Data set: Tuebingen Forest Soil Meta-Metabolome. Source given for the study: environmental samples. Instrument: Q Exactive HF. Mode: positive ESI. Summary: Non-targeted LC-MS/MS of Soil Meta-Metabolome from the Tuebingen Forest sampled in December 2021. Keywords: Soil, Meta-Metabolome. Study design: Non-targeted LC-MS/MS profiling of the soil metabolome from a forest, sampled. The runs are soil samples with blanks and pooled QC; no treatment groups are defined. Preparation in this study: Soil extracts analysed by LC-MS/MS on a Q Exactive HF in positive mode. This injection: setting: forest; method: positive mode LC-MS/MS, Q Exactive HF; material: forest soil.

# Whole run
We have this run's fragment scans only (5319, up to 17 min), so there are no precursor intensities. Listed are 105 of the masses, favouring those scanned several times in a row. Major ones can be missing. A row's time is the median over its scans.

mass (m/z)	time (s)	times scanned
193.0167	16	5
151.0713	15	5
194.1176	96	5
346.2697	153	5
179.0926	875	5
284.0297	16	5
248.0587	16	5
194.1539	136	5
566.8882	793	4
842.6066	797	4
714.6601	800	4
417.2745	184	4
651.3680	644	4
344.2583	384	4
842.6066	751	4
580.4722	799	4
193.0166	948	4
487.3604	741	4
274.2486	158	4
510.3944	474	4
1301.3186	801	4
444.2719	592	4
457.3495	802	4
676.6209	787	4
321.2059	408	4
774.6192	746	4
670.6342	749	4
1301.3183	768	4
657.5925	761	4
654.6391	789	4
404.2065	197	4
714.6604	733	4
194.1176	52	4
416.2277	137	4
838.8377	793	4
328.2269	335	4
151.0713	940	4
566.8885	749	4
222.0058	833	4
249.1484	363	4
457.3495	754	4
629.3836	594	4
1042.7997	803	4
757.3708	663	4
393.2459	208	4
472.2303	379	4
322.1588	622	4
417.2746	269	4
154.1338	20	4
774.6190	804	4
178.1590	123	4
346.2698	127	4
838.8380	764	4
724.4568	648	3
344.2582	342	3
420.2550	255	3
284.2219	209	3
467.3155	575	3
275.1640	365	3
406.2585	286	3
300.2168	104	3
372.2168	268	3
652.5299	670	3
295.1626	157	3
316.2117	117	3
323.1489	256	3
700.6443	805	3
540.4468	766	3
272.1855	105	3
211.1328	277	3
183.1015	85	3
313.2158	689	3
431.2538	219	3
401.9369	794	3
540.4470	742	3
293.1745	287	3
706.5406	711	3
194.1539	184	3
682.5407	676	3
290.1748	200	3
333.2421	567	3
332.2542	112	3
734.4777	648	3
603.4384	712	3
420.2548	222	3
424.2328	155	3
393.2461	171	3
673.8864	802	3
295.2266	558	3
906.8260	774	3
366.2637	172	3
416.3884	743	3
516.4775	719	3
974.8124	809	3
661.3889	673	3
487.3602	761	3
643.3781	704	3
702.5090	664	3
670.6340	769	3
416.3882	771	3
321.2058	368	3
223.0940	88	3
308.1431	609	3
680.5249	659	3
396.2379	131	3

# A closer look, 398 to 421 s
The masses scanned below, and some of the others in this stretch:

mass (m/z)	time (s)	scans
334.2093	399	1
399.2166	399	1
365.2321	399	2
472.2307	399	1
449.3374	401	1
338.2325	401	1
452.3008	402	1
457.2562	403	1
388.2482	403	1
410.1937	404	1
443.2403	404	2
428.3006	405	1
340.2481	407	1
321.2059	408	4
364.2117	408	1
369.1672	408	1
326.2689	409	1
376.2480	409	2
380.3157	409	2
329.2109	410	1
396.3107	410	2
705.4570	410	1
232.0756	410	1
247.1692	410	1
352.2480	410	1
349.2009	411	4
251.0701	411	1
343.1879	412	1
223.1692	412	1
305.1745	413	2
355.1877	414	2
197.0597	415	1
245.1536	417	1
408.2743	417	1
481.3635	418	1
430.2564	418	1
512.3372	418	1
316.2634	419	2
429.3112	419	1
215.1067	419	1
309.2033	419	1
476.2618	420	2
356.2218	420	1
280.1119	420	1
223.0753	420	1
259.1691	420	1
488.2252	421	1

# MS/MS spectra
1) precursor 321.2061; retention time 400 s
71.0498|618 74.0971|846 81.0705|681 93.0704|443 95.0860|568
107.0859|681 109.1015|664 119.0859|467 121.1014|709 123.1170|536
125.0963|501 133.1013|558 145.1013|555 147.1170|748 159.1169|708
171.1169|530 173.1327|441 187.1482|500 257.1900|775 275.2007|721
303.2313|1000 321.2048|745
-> Likely formula C19H28O4 ([M+H]+, ion C19H29O4+).
Assigned peaks: 321.2048: precursor; 275.2007: C18H27O2+ (loss of CH2O2); 257.1900: C18H25O+ (loss of CH2O2 + H2O); 187.1482: C14H19+; 171.1169: C13H15+; 125.0963: C8H13O+; 119.0859: C9H11+; 109.1015: C8H13+; 107.0859: C8H11+; 95.0860: C7H11+; 93.0704: C7H9+; 81.0705: C6H9+; 71.0498: C4H7O+
Ranked candidates for C19H28O4 [M+H]+: Atractyligenin, C=C1C2CCC3C4(C)CC(O)CC(C(=O)O)C4CCC3(C2)C1O: 0.42; C=C1CCC2C(C)(C(=O)O)CCCC2(C)C1CC=C(C)C(=O)O: 0.10; something else: 0.48

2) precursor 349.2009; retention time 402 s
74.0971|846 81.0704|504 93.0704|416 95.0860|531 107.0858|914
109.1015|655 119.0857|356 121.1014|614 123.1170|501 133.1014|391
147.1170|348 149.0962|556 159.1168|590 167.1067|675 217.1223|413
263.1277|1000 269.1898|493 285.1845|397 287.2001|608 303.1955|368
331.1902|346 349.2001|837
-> Ion formula C20H29O5+; adduct and structure open.
Assigned peaks: 349.2001: precursor; 331.1902: C20H27O4+ (loss of H2O); 303.1955: C19H27O3+ (loss of CH2O2); 287.2001: C19H27O2+ (loss of CH2O3); 285.1845: C19H25O2+ (loss of CH2O2 + H2O); 269.1898: C19H25O+ (loss of CH4O4); 263.1277: C15H19O4+ (loss of C5H10O); 217.1223: C14H17O2+; 167.1067: C10H15O2+; 119.0857: C9H11+; 109.1015: C8H13+; 107.0858: C8H11+; 95.0860: C7H11+; 93.0704: C7H9+; 81.0704: C6H9+

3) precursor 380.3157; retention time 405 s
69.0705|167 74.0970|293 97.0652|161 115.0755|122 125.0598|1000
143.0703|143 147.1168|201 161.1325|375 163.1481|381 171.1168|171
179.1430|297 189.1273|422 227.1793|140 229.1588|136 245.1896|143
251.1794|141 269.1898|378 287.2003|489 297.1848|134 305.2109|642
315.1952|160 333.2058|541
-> Best ion formula, uncertain: C23H42NO3+.
Assigned peaks: 189.1273: C13H17O+; 179.1430: C12H19O+; 171.1168: C13H15+; 163.1481: C12H19+; 161.1325: C12H17+; 143.0703: C7H11O3+; 125.0598: C7H9O2+; 115.0755: C6H11O2+; 97.0652: C6H9O+; 74.0970: C4H12N+; 69.0705: C5H9+

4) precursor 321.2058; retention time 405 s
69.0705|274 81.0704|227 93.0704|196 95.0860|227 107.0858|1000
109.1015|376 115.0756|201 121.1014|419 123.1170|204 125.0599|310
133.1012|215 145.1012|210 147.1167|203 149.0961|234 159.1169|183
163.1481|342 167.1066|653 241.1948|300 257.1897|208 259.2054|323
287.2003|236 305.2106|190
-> Likely formula C19H28O4 ([M+H]+, ion C19H29O4+).
Assigned peaks: 259.2054: C18H27O+ (loss of CH2O3); 257.1897: C18H25O+ (loss of CH2O2 + H2O); 241.1948: C18H25+ (loss of CH4O4); 167.1066: C10H15O2+; 163.1481: C12H19+; 125.0599: C7H9O2+; 115.0756: C6H11O2+; 109.1015: C8H13+; 107.0858: C8H11+; 95.0860: C7H11+; 93.0704: C7H9+; 81.0704: C6H9+; 69.0705: C5H9+

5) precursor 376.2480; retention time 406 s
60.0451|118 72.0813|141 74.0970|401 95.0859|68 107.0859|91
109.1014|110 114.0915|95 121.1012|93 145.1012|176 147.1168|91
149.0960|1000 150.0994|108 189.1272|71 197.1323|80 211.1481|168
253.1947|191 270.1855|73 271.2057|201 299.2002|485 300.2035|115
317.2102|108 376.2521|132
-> Ion formula C22H34NO4+; adduct and structure open. Likely class: Prenol lipids.
Assigned peaks: 376.2521: precursor; 299.2002: C20H27O2+ (loss of C2H7NO2); 271.2057: C19H27O+; 270.1855: C18H24NO+; 253.1947: C19H25+; 211.1481: C16H19+; 197.1323: C15H17+; 189.1272: C13H17O+; 114.0915: C6H12NO+; 109.1014: C8H13+; 107.0859: C8H11+; 95.0859: C7H11+; 74.0970: C4H12N+; 72.0813: C4H10N+; 60.0451: C2H6NO+

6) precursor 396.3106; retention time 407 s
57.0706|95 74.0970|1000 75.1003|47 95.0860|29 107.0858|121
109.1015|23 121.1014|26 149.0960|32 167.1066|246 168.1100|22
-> Ion formula C23H42NO4+; adduct and structure open.
Assigned peaks: 167.1066: C10H15O2+; 107.0858: C8H11+; 57.0706: C4H9+

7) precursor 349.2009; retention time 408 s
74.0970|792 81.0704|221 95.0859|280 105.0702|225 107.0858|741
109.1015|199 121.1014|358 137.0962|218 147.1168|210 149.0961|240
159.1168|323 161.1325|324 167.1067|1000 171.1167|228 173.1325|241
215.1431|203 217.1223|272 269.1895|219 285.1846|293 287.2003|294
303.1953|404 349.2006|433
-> Ion formula C20H29O5+; adduct and structure open.
Assigned peaks: 349.2006: precursor; 303.1953: C19H27O3+ (loss of CH2O2); 287.2003: C19H27O2+ (loss of CH2O3); 285.1846: C19H25O2+ (loss of CH2O2 + H2O); 269.1895: C19H25O+ (loss of CH4O4); 217.1223: C14H17O2+; 215.1431: C15H19O+; 171.1167: C13H15+; 167.1067: C10H15O2+; 161.1325: C12H17+; 137.0962: C9H13O+; 109.1015: C8H13+; 107.0858: C8H11+; 105.0702: C8H9+; 95.0859: C7H11+; 81.0704: C6H9+

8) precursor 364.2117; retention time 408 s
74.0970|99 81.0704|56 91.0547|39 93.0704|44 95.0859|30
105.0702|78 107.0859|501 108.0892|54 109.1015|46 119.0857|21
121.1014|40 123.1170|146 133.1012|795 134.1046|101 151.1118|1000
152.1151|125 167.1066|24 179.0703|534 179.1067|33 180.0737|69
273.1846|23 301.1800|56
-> Likely formula C20H26O5 ([M+NH4]+, ion C20H30NO5+).
Assigned peaks: 301.1800: C19H25O3+ (loss of CH5NO2); 179.0703: C10H11O3+; 151.1118: C10H15O+; 109.1015: C8H13+; 107.0859: C8H11+; 105.0702: C8H9+; 93.0704: C7H9+; 81.0704: C6H9+

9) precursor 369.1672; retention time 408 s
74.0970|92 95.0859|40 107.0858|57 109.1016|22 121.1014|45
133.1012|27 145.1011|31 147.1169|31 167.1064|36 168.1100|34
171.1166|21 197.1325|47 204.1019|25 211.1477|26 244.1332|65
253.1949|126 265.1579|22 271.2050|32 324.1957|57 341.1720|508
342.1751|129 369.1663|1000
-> Comes out with scan 8, and the two masses fit one molecule, C20H26O5, as [M+NH4]+ there and [M+Na]+ here. So this ion is probably C20H26NaO5+.
Assigned peaks: 369.1663: precursor; 341.1720: C19H26NaO4+ (loss of CO); 211.1477: C16H19+; 197.1325: C15H17+; 171.1166: C13H15+; 167.1064: C10H15O2+; 109.1016: C8H13+; 107.0858: C8H11+; 95.0859: C7H11+
Ranked candidates for C20H26O5 [M+Na]+: gibberellin A4 methyl ester, C=C1CC23CC1CCC2C12CCC(O)C(C)(C(=O)O1)C2C3C(=O)OC: 0.14; something else: 0.86

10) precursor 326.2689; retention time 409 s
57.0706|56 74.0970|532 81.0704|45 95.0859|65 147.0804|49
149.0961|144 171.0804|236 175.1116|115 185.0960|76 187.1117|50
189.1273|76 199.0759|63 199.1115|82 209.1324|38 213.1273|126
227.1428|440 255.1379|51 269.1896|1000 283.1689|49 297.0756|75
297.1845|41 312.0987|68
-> Best ion formula, uncertain: C19H36NO3+. Much of the strong signal is not assigned to this ion.

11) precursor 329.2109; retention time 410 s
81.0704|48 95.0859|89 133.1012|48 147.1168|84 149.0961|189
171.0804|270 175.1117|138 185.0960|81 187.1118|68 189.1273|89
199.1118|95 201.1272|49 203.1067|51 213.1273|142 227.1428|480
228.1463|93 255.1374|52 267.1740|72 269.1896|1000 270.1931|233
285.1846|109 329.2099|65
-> Ion formula C21H29O3+; adduct and structure open.
Assigned peaks: 329.2099: precursor; 285.1846: C19H25O2+ (loss of C2H4O); 269.1896: C19H25O+ (loss of C2H4O2); 267.1740: C19H23O+ (loss of C2H6O2); 255.1374: C17H19O2+ (loss of C4H10O); 227.1428: C16H19O+; 213.1273: C15H17O+; 203.1067: C13H15O2+; 201.1272: C14H17O+; 199.1118: C14H15O+; 189.1273: C13H17O+; 187.1118: C13H15O+; 185.0960: C13H13O+; 175.1117: C12H15O+; 171.0804: C12H11O+; 95.0859: C7H11+; 81.0704: C6H9+

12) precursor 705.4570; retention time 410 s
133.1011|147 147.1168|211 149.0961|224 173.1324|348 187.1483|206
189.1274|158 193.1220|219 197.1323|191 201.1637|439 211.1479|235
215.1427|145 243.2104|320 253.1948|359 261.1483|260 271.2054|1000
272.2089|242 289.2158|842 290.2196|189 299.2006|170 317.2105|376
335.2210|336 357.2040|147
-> Ion formula C40H65O10+; adduct and structure open.
Assigned peaks: 299.2006: C20H27O2+; 289.2158: C19H29O2+; 271.2054: C19H27O+; 261.1483: C16H21O3+; 253.1948: C19H25+; 243.2104: C18H27+; 215.1427: C15H19O+; 211.1479: C16H19+; 201.1637: C15H21+; 197.1323: C15H17+; 193.1220: C12H17O2+; 189.1274: C13H17O+; 187.1483: C14H19+

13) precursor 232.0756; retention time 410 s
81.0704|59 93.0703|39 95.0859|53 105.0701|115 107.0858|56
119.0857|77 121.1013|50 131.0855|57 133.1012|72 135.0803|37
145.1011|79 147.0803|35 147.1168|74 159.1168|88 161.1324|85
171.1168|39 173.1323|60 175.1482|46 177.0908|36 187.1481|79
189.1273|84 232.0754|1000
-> Small ions: 119.0857 C9H11+, 107.0858 C8H11+, 105.0701 C8H9+, 95.0859 C7H11+, 93.0703 C7H9+, 81.0704 C6H9+. No confident formula. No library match.

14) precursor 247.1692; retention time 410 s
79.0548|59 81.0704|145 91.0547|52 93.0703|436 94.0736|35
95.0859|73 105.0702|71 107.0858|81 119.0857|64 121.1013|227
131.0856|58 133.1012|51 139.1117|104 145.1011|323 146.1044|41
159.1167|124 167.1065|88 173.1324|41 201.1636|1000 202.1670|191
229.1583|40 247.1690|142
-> Ion formula C16H23O2+; adduct and structure open.
Assigned peaks: 247.1690: precursor; 229.1583: C16H21O+ (loss of H2O); 201.1636: C15H21+ (loss of CH2O2); 167.1065: C10H15O2+ (loss of C6H8); 139.1117: C9H15O+; 119.0857: C9H11+; 107.0858: C8H11+; 105.0702: C8H9+; 95.0859: C7H11+; 93.0703: C7H9+; 91.0547: C7H7+; 81.0704: C6H9+; 79.0548: C6H7+

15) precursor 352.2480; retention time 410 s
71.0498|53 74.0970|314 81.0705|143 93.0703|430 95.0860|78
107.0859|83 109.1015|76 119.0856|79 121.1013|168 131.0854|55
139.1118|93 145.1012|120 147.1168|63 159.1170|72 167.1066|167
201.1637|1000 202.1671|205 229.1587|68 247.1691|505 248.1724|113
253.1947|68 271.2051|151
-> Ion formula C20H34NO4+; adduct and structure open.
Assigned peaks: 271.2051: C19H27O+; 253.1947: C19H25+; 247.1691: C16H23O2+; 201.1637: C15H21+; 167.1066: C10H15O2+; 139.1118: C9H15O+; 119.0856: C9H11+; 109.1015: C8H13+; 107.0859: C8H11+; 95.0860: C7H11+; 93.0703: C7H9+; 81.0705: C6H9+; 71.0498: C4H7O+

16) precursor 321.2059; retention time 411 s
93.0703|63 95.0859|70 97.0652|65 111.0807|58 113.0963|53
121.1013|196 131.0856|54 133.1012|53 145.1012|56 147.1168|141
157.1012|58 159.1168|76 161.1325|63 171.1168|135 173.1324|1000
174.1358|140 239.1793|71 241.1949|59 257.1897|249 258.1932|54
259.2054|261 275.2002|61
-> Likely formula C19H28O4 ([M+H]+, ion C19H29O4+).
Assigned peaks: 275.2002: C18H27O2+ (loss of CH2O2); 259.2054: C18H27O+ (loss of CH2O3); 257.1897: C18H25O+ (loss of CH2O2 + H2O); 241.1949: C18H25+ (loss of CH4O4); 239.1793: C18H23+; 171.1168: C13H15+; 161.1325: C12H17+; 157.1012: C12H13+; 113.0963: C7H13O+; 111.0807: C7H11O+; 97.0652: C6H9O+; 95.0859: C7H11+; 93.0703: C7H9+

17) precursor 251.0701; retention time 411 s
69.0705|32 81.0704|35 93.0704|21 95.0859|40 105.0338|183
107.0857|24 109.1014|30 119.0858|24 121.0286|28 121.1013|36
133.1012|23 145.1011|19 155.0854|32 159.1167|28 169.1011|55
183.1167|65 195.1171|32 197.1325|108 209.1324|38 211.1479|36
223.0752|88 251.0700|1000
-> Best ion formula, uncertain: C16H11O3+.

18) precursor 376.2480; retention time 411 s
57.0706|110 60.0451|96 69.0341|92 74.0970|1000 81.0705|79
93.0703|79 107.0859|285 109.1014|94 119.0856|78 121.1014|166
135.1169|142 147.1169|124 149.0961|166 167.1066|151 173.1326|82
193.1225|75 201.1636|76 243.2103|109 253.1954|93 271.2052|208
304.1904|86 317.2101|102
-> Ion formula C22H34NO4+; adduct and structure open.
Assigned peaks: 304.1904: C18H26NO3+ (loss of C4H8O); 271.2052: C19H27O+; 253.1954: C19H25+; 243.2103: C18H27+; 201.1636: C15H21+; 193.1225: C12H17O2+; 167.1066: C10H15O2+; 119.0856: C9H11+; 109.1014: C8H13+; 107.0859: C8H11+; 93.0703: C7H9+; 81.0705: C6H9+; 74.0970: C4H12N+; 69.0341: C4H5O+; 60.0451: C2H6NO+; 57.0706: C4H9+

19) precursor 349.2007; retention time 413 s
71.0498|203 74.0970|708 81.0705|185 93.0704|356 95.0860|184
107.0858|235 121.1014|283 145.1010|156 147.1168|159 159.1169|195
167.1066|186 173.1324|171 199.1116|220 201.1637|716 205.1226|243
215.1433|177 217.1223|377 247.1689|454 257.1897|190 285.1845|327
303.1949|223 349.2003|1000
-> Likely formula C20H28O5 ([M+H]+, ion C20H29O5+).
Assigned peaks: 349.2003: precursor; 285.1845: C19H25O2+ (loss of CH2O2 + H2O); 257.1897: C18H25O+ (loss of C2H4O4); 247.1689: C16H23O2+; 217.1223: C14H17O2+; 215.1433: C15H19O+; 205.1226: C13H17O2+; 201.1637: C15H21+; 199.1116: C14H15O+; 167.1066: C10H15O2+; 107.0858: C8H11+; 95.0860: C7H11+; 93.0704: C7H9+; 81.0705: C6H9+; 71.0498: C4H7O+

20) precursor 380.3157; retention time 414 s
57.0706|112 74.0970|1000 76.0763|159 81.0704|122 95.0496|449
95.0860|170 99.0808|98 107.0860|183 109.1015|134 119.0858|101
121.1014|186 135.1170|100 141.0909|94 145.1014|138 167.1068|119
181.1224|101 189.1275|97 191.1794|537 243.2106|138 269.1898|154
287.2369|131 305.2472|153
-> Best ion formula, uncertain: C23H42NO3+.
Assigned peaks: 305.2472: C20H33O2+ (loss of C3H9NO); 287.2369: C20H31O+; 191.1794: C14H23+; 189.1275: C13H17O+; 181.1224: C11H17O2+; 167.1068: C10H15O2+; 141.0909: C8H13O2+; 119.0858: C9H11+; 109.1015: C8H13+; 107.0860: C8H11+; 99.0808: C6H11O+; 95.0860: C7H11+; 95.0496: C6H7O+; 81.0704: C6H9+; 76.0763: C3H10NO+; 74.0970: C4H12N+; 57.0706: C4H9+

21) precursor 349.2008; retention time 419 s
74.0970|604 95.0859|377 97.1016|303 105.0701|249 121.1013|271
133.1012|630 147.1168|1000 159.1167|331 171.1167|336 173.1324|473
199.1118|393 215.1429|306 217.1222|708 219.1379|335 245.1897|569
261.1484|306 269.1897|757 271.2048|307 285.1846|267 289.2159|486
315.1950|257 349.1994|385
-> Likely formula C20H28O5 ([M+H]+, ion C20H29O5+).
Assigned peaks: 349.1994: precursor; 285.1846: C19H25O2+ (loss of CH2O2 + H2O); 269.1897: C19H25O+ (loss of CH4O4); 261.1484: C16H21O3+ (loss of C4H8O2); 245.1897: C17H25O+; 219.1379: C14H19O2+; 217.1222: C14H17O2+; 215.1429: C15H19O+; 199.1118: C14H15O+; 171.1167: C13H15+; 105.0701: C8H9+; 97.1016: C7H13+; 95.0859: C7H11+
Ranked candidates for C20H28O5 [M+H]+: C=CC1(C)CC2OC(=O)CC3(C)C2C(C)(CC2OC(=O)C(C)(C)C23)O1: 0.15; something else: 0.85

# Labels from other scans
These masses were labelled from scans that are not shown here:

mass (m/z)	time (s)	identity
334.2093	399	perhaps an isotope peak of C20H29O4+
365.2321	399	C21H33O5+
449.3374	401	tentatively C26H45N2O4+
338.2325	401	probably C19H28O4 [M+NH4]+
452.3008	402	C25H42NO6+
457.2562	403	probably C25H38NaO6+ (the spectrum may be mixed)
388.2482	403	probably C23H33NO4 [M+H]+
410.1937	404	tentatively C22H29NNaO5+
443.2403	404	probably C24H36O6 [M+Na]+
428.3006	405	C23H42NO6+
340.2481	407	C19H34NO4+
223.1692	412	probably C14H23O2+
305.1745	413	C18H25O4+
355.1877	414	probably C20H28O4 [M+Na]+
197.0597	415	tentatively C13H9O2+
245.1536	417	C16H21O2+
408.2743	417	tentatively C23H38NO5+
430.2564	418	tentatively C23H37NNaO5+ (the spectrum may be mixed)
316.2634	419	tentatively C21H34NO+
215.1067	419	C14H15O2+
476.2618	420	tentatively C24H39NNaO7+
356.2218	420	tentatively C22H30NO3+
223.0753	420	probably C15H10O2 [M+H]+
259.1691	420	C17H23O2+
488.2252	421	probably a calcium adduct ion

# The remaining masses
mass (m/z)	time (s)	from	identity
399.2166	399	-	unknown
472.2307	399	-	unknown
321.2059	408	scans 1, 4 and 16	probably C19H28O4 [M+H]+
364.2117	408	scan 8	probably C20H26O5 [M+NH4]+
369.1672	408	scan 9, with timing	probably [M+Na]+ of the molecule that gives 364.2117 (C20H26O5)
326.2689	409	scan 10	tentatively C19H36NO3+ (the spectrum may be mixed)
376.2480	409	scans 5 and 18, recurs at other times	C22H34NO4+ (perhaps background, or a peak's tail)
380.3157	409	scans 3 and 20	tentatively C23H42NO3+
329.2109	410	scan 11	C21H29O3+
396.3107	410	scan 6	C23H42NO4+
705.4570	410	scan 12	C40H65O10+
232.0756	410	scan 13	unknown
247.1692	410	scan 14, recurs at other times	C16H23O2+ (perhaps background, or a peak's tail)
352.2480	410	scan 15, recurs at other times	C20H34NO4+ (perhaps background, or a peak's tail)
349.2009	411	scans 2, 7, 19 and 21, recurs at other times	probably C20H28O5 [M+H]+ (perhaps background, or a peak's tail)
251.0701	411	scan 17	tentatively C16H11O3+
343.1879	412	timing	probably [M+Na]+ of the molecule that gives 321.2059 (C19H28O4)
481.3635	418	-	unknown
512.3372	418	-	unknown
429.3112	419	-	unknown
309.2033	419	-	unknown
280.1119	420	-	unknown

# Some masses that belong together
- At 408 s, 2 masses probably come from one molecule, C19H28O4: 321.2059 [M+H]+ and 343.1879 [M+Na]+.
- At 408 s, 2 masses probably come from one molecule, C20H26O5: 364.2117 [M+NH4]+ and 369.1672 [M+Na]+.